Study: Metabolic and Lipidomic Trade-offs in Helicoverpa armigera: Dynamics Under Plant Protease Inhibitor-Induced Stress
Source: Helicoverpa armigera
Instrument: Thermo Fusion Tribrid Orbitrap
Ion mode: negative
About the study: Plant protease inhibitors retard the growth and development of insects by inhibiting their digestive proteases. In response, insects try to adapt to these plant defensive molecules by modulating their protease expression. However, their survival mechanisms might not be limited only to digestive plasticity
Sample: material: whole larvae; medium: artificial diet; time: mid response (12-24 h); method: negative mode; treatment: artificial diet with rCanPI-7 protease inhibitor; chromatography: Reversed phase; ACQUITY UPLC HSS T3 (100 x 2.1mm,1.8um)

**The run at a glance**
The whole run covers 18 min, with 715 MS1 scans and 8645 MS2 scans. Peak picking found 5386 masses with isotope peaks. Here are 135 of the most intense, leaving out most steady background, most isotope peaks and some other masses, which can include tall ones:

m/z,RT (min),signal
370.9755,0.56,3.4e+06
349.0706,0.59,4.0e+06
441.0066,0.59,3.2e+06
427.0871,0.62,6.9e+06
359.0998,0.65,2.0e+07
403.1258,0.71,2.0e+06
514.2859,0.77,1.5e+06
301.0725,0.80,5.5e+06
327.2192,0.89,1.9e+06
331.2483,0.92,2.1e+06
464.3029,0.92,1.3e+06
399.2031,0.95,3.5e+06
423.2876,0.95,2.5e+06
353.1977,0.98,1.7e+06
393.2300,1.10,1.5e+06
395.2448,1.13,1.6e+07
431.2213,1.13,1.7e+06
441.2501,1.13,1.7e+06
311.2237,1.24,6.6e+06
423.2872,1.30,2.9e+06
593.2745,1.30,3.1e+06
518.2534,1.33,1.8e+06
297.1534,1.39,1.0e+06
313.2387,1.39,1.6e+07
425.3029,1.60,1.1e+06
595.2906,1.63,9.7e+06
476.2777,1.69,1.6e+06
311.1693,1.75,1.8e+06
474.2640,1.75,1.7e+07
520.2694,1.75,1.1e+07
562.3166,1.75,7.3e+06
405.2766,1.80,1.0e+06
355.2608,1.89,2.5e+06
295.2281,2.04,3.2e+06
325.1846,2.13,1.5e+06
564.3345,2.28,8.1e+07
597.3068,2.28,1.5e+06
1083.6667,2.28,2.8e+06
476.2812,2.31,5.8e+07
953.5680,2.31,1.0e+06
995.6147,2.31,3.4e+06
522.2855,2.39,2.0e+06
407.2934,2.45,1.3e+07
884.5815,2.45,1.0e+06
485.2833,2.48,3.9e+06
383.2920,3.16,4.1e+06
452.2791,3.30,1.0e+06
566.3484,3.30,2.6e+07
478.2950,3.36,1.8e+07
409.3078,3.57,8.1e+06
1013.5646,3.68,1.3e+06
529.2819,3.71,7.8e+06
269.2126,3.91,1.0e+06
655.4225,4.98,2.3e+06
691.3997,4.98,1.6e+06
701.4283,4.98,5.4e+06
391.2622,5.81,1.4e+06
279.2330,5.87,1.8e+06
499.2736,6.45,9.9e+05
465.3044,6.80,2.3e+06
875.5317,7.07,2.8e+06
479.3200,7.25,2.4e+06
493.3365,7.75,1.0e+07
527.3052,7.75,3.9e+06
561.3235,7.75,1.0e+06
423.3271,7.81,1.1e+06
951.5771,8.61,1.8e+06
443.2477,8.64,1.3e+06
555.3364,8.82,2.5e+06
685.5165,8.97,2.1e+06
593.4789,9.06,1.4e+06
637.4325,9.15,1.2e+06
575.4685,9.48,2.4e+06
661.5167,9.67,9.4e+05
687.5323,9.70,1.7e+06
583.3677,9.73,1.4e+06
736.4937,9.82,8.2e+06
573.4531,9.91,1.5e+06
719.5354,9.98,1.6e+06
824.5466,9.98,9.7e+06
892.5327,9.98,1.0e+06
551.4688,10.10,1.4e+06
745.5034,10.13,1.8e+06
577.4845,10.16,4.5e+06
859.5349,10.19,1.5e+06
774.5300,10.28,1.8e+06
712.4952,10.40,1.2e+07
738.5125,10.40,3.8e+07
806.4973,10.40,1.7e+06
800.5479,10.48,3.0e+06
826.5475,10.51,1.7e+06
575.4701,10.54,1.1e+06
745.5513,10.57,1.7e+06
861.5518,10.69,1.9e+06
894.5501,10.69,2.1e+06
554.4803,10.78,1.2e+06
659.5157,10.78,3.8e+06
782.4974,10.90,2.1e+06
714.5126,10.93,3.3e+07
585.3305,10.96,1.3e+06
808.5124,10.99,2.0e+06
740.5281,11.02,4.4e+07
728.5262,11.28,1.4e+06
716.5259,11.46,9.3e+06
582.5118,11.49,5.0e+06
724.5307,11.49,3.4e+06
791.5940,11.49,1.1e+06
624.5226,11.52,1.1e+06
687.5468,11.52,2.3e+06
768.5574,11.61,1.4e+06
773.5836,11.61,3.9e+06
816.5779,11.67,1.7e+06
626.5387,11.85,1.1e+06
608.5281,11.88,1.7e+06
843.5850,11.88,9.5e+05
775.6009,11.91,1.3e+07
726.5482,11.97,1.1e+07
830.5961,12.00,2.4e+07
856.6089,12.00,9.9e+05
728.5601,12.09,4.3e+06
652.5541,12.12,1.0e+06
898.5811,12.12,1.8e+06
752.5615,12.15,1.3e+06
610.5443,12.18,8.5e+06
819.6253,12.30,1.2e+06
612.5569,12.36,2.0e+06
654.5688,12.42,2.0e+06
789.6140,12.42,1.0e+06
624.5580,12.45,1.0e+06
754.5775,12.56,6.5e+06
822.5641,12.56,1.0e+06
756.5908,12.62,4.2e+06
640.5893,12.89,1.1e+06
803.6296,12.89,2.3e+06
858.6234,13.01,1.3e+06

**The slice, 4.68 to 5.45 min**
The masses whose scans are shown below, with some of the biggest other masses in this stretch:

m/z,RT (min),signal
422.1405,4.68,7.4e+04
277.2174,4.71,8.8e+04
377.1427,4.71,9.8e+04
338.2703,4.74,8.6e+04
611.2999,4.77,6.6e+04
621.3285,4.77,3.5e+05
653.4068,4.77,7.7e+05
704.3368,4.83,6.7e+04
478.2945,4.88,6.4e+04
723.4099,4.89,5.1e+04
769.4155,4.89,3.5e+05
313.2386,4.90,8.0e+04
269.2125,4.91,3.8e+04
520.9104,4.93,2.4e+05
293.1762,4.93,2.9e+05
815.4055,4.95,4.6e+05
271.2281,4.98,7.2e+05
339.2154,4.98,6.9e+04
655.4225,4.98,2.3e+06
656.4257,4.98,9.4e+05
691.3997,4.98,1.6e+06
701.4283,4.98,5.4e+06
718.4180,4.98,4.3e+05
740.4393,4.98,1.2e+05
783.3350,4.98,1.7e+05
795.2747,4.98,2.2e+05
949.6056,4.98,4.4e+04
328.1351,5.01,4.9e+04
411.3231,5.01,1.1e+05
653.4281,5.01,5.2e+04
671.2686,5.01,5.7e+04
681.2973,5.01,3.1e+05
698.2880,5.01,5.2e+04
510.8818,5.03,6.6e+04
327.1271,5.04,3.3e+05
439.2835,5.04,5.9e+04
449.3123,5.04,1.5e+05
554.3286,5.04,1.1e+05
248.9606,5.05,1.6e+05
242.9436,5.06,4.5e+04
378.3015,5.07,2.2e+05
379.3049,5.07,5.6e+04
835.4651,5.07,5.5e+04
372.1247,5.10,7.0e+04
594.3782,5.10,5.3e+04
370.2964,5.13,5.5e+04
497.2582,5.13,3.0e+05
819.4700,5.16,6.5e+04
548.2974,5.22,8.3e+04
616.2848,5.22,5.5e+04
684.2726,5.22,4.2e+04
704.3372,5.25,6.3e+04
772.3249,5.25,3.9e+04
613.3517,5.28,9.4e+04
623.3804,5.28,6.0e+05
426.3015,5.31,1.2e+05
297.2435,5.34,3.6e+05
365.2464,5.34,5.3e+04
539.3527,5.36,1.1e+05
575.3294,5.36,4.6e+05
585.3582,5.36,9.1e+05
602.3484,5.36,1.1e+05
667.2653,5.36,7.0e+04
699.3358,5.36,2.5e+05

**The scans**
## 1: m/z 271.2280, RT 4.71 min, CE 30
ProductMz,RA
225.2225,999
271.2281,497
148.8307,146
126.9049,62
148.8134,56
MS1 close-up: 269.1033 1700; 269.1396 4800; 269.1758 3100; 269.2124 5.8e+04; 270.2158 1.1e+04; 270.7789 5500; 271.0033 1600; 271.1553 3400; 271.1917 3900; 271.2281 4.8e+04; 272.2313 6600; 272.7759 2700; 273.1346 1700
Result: The ion is C16H31O3-. Confidence 0.99. Likely class: Fatty Acyls.
Peak assignments:
m/z 225.2225 C15H29O- (CH2O2 lost)
m/z 271.2281 precursor

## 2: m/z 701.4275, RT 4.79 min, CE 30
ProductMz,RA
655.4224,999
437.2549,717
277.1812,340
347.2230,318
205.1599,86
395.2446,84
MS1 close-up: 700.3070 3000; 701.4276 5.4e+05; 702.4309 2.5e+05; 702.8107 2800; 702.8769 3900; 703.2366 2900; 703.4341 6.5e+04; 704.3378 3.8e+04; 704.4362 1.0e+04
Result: The ion is C40H61O10-. Confidence 0.98.
Peak assignments:
m/z 205.1599 C14H21O-
m/z 277.1812 C17H25O3-
m/z 347.2230 C21H31O4-
m/z 395.2446 C22H35O6-
m/z 437.2549 C24H37O7-
m/z 655.4224 C39H59O8- (CH2O2 lost)

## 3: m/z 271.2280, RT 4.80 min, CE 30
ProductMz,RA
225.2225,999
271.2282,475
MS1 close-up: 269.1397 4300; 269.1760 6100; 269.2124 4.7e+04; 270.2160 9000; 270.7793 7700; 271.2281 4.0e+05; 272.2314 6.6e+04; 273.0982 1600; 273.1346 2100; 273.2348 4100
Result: The ion is C16H31O3-. Confidence 1.00. Likely class: Fatty Acyls.
Peak assignments:
m/z 225.2225 C15H29O- (CH2O2 lost)
m/z 271.2282 precursor

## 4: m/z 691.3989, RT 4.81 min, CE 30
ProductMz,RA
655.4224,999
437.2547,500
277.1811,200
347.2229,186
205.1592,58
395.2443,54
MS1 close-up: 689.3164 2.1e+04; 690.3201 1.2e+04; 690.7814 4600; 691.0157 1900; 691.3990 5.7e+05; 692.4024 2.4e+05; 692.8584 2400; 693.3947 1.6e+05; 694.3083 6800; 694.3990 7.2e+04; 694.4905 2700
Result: Elutes with scan 2, and together they fit one molecule, C39H60O8, as [M+HCOO]- there and [M+Cl]- here. That would make the ion C39H60ClO8-.
Peak assignments:
m/z 205.1592 C14H21O-
m/z 277.1811 C17H25O3-
m/z 347.2229 C21H31O4-
m/z 395.2443 C22H35O6-
m/z 437.2547 C24H37O7-
m/z 655.4224 C39H59O8- (HCl lost)
Structure candidates for C39H60O8 [M+Cl]-, most likely first:
CC(C)(C)c1cc(CCC(=O)OCC(CO)(CO)COC(=O)CCc2cc(C(C)(C)C)c(O)c(C(C)(C)C)c2)cc(C(C)(C)C)c1O 0.50
CC(C)(C)c1cc(CCC(=O)OCOCCCOCOC(=O)CCc2cc(C(C)(C)C)c(O)c(C(C)(C)C)c2)cc(C(C)(C)C)c1O 0.03
CC(COCOC(=O)CCc1cc(C(C)(C)C)c(O)c(C(C)(C)C)c1)OCOC(=O)CCc1cc(C(C)(C)C)c(O)c(C(C)(C)C)c1 0.03
not listed 0.44

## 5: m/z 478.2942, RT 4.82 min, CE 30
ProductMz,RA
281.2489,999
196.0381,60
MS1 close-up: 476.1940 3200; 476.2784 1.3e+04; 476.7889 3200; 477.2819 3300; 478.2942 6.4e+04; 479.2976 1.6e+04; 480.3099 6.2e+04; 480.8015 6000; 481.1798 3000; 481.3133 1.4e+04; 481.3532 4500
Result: Lipid: LPE 18:1 (C23H46NO7P, [M-H]-).
Peak assignments:
m/z 196.0381 C5H11NO5P-
m/z 281.2489 C18H33O2- (C5H12NO5P lost)

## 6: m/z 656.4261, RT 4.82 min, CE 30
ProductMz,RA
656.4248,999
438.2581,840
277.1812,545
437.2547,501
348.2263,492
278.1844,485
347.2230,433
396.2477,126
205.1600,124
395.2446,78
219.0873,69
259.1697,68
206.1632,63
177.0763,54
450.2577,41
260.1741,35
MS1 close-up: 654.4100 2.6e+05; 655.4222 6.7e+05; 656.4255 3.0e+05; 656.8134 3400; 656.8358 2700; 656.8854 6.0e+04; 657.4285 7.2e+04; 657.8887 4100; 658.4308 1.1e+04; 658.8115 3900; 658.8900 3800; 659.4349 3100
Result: The ion is C39H59O8-. What was isolated is the M+1 isotope of that ion.

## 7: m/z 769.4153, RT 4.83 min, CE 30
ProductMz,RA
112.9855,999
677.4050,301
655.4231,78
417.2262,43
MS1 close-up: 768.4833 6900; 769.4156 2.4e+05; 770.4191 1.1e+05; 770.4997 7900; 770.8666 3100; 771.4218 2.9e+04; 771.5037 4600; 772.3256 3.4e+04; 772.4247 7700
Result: Elutes with scan 4, and together they fit one molecule, C39H60O8, as [M+Cl]- there and [M+CF3COO]- here. The ion is then C41H60F3O10-.
Peak assignments:
m/z 112.9855 C2F3O2-

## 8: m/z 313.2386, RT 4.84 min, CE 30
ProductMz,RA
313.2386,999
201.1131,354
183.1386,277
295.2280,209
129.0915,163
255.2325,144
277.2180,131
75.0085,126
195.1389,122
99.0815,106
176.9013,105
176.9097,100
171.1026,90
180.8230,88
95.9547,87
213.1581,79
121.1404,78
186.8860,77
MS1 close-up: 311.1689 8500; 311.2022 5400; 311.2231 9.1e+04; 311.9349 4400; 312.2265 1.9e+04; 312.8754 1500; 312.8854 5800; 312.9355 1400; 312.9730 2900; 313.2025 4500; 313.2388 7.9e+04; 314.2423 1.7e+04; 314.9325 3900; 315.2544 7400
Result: Probably FA 18:1;O2, C18H34O4, as [M-H]-. Confidence 0.74.
Peak assignments:
m/z 75.0085 C2H3O3-
m/z 99.0815 C6H11O-
m/z 129.0915 C7H13O2- (C11H20O2 lost)
m/z 171.1026 C9H15O3- (C9H18O lost)
m/z 183.1386 C11H19O2- (C7H14O2 lost)
m/z 195.1389 C12H19O2- (C6H14O2 lost)
m/z 201.1131 C10H17O4- (C8H16 lost)
m/z 255.2325 C16H31O2- (C2H2O2 lost)
m/z 277.2180 C18H29O2- (2 H2O lost)
m/z 295.2280 C18H31O3- (H2O lost)
m/z 313.2386 precursor

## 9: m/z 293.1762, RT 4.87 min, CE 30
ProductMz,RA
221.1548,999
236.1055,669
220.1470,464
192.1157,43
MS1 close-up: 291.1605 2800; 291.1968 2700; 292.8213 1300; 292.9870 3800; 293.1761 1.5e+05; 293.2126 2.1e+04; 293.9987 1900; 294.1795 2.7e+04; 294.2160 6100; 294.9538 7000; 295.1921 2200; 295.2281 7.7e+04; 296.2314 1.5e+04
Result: Precursor ion composition C17H25O4-; no structure assigned.
Peak assignments:
m/z 220.1470 C14H20O2-•
m/z 221.1548 C14H21O2- (C3H4O2 lost)
m/z 236.1055 C13H16O4-•

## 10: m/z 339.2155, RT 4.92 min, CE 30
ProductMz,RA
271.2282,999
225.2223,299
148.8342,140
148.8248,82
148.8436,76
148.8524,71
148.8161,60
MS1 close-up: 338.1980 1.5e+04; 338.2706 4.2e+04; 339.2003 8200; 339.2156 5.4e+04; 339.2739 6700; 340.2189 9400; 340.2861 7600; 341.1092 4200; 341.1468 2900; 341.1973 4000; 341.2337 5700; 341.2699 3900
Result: The ion is C17H32NaO5-. Confidence 0.91. Likely class: Fatty Acyls. Another ion of the same compound would help confirm this.
Peak assignments:
m/z 225.2223 C15H29O- (C2H3NaO4 lost)
m/z 271.2282 C16H31O3- (CHNaO2 lost)

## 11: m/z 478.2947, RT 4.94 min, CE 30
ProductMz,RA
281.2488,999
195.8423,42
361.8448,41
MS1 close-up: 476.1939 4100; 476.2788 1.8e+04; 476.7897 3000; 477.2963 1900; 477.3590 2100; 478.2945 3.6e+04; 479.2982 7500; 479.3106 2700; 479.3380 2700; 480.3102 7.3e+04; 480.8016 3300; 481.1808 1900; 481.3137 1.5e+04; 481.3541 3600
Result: [M-H]- of LPE 18:1, C23H46NO7P (rule-based lipid annotation).
Peak assignments:
m/z 281.2488 C18H33O2- (C5H12NO5P lost)

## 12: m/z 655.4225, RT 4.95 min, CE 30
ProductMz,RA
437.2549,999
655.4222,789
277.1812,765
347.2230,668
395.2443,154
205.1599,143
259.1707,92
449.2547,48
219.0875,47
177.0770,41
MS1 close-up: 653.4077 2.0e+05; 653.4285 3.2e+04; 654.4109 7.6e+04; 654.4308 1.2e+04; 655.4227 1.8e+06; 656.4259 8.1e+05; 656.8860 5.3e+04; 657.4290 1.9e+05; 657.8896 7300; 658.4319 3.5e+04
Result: Elutes with scan 4, and together they fit one molecule, C39H60O8, as [M+Cl]- there and [M-H]- here. The ion is then C39H59O8-.
Peak assignments:
m/z 177.0770 C7H13O5-
m/z 205.1599 C14H21O-
m/z 219.0875 C9H15O6-
m/z 259.1707 C17H23O2-
m/z 277.1812 C17H25O3-
m/z 347.2230 C21H31O4-
m/z 395.2443 C22H35O6-
m/z 437.2549 C24H37O7-
m/z 449.2547 C25H37O7-
m/z 655.4222 precursor

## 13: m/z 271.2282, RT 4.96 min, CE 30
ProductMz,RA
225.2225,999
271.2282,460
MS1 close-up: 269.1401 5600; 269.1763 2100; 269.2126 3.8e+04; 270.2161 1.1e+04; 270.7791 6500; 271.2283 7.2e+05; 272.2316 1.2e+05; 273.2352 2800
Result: The ion is C16H31O3-. Confidence 1.00. Likely class: Fatty Acyls.
Peak assignments:
m/z 225.2225 C15H29O- (CH2O2 lost)
m/z 271.2282 precursor

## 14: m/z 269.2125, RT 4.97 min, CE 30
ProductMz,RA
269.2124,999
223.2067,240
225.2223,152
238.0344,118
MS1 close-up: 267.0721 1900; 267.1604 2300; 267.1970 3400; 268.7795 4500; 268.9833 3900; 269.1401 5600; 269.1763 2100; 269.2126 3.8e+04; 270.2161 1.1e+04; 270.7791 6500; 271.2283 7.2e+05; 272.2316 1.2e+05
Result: The ion is C16H29O3-. Confidence 0.98. Likely class: Fatty Acyls.
Peak assignments:
m/z 223.2067 C15H27O- (CH2O2 lost)
m/z 225.2223 C15H29O- (CO2 lost)
m/z 269.2124 precursor

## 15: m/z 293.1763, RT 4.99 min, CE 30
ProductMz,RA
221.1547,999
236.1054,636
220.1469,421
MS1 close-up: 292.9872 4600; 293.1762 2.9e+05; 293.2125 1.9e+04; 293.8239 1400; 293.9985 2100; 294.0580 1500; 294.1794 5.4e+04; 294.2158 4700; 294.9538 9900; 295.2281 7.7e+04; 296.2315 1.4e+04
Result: Level 4: C17H25O4-.
Peak assignments:
m/z 220.1469 C14H20O2-•
m/z 221.1547 C14H21O2- (C3H4O2 lost)
m/z 236.1054 C13H16O4-•

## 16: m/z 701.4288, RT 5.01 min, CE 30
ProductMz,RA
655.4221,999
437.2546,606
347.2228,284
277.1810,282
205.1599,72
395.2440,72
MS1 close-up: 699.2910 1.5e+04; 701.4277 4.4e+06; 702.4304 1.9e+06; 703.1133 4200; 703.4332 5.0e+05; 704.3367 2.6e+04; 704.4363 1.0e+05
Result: Elutes with scan 4, and the two masses fit one molecule, C39H60O8, as [M+Cl]- there and [M+HCOO]- here. The ion is then C40H61O10-.
Peak assignments:
m/z 205.1599 C14H21O-
m/z 277.1810 C17H25O3-
m/z 347.2228 C21H31O4-
m/z 395.2440 C22H35O6-
m/z 437.2546 C24H37O7-
m/z 655.4221 C39H59O8- (CH2O2 lost)

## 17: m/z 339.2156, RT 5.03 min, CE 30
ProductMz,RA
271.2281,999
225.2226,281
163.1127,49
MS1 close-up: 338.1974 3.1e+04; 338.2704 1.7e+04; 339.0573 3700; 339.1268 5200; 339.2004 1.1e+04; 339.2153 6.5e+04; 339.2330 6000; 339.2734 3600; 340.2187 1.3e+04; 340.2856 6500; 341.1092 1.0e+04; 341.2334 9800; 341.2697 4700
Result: The ion is C17H32NaO5-. Confidence 0.92. Likely class: Fatty Acyls. Another ion of the same compound would help confirm this.
Peak assignments:
m/z 163.1127 C11H15O-
m/z 225.2226 C15H29O- (C2H3NaO4 lost)
m/z 271.2281 C16H31O3- (CHNaO2 lost)

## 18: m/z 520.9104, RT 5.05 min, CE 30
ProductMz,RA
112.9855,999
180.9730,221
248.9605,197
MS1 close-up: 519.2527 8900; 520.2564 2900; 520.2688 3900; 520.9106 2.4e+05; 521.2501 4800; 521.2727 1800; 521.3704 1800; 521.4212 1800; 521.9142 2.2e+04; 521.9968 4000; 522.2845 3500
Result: Reads as inorganic or metal-containing ion. Confidence 0.80.

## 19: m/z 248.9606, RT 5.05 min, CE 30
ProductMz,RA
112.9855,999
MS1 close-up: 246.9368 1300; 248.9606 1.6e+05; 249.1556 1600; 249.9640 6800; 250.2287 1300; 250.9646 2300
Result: Reads as inorganic or metal-containing ion. Confidence 0.65.

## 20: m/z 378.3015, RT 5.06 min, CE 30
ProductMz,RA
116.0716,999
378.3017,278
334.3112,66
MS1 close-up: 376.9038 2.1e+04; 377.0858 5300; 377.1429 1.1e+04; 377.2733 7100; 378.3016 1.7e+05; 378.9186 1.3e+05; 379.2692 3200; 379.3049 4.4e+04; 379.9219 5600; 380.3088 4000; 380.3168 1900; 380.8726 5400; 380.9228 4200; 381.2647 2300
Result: A weak lead: FA 18:2 amide of valine, C23H41NO3, [M-H]-. Confidence 0.60.
Peak assignments:
m/z 116.0716 C5H10NO2-
m/z 334.3112 C22H40NO- (CO2 lost)
m/z 378.3017 precursor

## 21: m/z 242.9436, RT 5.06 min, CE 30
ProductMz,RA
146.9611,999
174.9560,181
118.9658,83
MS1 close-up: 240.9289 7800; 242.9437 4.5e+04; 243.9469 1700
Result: Reads as inorganic or metal-containing ion. This scan alone may not settle the call. Confidence 0.78.

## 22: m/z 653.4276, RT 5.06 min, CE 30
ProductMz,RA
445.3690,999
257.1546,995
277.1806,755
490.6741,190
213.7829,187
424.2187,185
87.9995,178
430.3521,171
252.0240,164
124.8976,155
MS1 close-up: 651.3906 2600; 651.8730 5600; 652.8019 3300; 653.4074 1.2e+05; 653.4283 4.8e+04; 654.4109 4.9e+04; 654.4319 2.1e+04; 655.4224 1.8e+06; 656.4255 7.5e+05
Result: Best ion formula, uncertain: C36H61O10-. This scan alone may not settle the call. Confidence 0.71. The spectrum may be mixed.
Peak assignments:
m/z 257.1546 C17H21O2-
m/z 277.1806 C17H25O3-
m/z 445.3690 C29H49O3-

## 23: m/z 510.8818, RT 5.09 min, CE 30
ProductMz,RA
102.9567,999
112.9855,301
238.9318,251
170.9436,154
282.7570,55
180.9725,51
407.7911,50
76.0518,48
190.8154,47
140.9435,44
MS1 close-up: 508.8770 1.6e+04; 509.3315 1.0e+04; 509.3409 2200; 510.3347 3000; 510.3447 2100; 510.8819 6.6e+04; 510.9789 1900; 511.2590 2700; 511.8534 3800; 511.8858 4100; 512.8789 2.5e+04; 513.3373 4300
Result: Reads as inorganic or metal-containing ion. Confidence 0.80.

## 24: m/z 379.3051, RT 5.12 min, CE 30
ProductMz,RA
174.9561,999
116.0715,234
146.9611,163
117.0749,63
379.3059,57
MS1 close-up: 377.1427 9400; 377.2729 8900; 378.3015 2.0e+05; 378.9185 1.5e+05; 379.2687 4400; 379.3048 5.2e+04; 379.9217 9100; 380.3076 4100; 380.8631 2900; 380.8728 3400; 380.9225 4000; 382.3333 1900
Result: The ion is C23H40NO3-. What was isolated is the M+1 isotope of that ion. The spectrum may be mixed.

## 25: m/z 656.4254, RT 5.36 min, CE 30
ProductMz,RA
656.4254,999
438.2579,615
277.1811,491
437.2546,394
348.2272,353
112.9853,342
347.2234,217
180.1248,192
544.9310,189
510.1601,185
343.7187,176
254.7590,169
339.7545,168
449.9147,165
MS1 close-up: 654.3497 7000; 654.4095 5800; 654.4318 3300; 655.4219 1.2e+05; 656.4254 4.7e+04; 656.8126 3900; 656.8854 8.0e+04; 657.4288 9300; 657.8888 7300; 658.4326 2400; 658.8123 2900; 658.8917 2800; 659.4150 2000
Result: Best ion formula, uncertain: C39H59O8-. What was isolated is the M+1 isotope of that ion. The spectrum may be mixed.

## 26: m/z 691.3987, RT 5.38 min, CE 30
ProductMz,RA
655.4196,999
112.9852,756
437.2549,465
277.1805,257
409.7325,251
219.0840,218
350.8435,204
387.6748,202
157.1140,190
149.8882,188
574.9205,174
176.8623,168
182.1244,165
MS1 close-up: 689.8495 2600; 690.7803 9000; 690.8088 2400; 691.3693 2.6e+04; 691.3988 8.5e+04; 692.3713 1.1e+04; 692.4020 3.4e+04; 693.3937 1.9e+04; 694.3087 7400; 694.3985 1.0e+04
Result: This mass peaks at the same time as that of scan 2, and together they fit one molecule, C39H60O8, as [M+HCOO]- there and [M+Cl]- here. The ion is then C39H60ClO8-.

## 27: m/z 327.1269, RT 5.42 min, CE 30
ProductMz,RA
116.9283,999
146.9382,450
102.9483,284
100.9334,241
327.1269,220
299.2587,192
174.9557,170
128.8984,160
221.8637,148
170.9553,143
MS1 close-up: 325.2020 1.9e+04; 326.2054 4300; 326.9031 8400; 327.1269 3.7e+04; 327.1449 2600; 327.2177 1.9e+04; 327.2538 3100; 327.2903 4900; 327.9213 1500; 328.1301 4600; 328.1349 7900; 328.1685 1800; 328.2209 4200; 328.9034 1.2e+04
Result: Probably not a sample metabolite as such: iron adduct ion, FeC15H27O4-. This scan alone may not settle the call. Confidence 0.75. The spectrum may be mixed.

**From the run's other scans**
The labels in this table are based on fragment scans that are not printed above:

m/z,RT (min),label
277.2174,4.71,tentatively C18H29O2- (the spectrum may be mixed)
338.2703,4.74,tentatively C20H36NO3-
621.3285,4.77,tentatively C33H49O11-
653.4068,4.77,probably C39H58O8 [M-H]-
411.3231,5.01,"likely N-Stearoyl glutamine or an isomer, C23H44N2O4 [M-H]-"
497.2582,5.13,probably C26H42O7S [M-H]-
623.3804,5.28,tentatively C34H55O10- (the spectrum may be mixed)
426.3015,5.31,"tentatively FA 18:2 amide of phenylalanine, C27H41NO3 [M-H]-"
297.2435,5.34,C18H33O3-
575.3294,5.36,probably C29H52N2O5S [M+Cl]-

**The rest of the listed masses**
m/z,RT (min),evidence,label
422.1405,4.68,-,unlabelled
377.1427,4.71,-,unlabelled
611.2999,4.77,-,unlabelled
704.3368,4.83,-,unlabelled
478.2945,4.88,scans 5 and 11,"LPE 18:1, C23H46NO7P [M-H]-"
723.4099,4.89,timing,probably [M-H+HCOONa]- of the molecule that gives 691.3997 (C39H60O8)
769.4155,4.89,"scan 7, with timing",probably [M+CF3COO]- of the molecule that gives 691.3997 (C39H60O8)
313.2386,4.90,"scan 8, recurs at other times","likely FA 18:1;O2, C18H34O4 [M-H]- (perhaps background, or a peak's tail)"
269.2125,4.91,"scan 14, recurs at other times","C16H29O3- (perhaps background, or a peak's tail)"
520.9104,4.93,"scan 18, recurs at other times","probably an inorganic or metal-containing ion (perhaps background, or a peak's tail)"
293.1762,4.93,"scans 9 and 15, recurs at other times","C17H25O4- (perhaps background, or a peak's tail)"
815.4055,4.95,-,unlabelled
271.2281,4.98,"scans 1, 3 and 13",C16H31O3-
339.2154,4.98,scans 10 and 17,probably C17H32NaO5-
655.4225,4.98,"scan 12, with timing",probably [M-H]- of the molecule that gives 691.3997 (C39H60O8)
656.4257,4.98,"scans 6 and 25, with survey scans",probably an isotope peak of 655.4225
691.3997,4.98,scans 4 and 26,probably C39H60O8 [M+Cl]-
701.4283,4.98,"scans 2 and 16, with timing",probably [M+HCOO]- of the molecule that gives 691.3997 (C39H60O8)
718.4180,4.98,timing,probably [M+NO3]- of the molecule that gives 691.3997 (C39H60O8)
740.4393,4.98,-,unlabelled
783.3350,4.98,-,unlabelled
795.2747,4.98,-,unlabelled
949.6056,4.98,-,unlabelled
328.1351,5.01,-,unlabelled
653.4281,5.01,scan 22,tentatively C36H61O10- (the spectrum may be mixed)
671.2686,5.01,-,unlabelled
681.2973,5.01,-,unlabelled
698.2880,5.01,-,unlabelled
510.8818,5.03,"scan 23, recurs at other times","probably an inorganic or metal-containing ion (perhaps background, or a peak's tail)"
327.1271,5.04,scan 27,probably an iron adduct ion
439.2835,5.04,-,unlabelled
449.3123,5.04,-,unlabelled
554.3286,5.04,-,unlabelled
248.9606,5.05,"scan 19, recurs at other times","probably an inorganic or metal-containing ion (perhaps background, or a peak's tail)"
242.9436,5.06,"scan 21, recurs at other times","probably an inorganic or metal-containing ion (perhaps background, or a peak's tail)"
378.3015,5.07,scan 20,"tentatively FA 18:2 amide of valine, C23H41NO3 [M-H]-"
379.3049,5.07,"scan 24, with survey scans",probably an isotope peak of 378.3015
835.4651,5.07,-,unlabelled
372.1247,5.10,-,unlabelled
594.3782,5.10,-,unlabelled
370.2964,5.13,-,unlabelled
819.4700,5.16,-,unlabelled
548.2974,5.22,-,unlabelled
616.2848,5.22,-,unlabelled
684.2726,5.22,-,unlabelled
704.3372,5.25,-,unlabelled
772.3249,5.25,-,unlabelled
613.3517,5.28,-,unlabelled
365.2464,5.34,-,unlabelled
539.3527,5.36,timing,probably [M-H]- of the molecule that gives 575.3294 (C29H52N2O5S)
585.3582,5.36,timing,probably [M+HCOO]- of the molecule that gives 575.3294 (C29H52N2O5S)
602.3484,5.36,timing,probably [M+NO3]- of the molecule that gives 575.3294 (C29H52N2O5S)
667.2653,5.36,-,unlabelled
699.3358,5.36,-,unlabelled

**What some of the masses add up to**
- At 4.98 min, 6 masses probably come from one molecule, C39H60O8: 691.3997 [M+Cl]-, 655.4225 [M-H]-, 701.4283 [M+HCOO]-, 718.4180 [M+NO3]-, 723.4099 [M-H+HCOONa]- and 769.4155 [M+CF3COO]-.
- At 5.36 min, 4 masses probably come from one molecule, C29H52N2O5S: 575.3294 [M+Cl]-, 539.3527 [M-H]-, 585.3582 [M+HCOO]- and 602.3484 [M+NO3]-.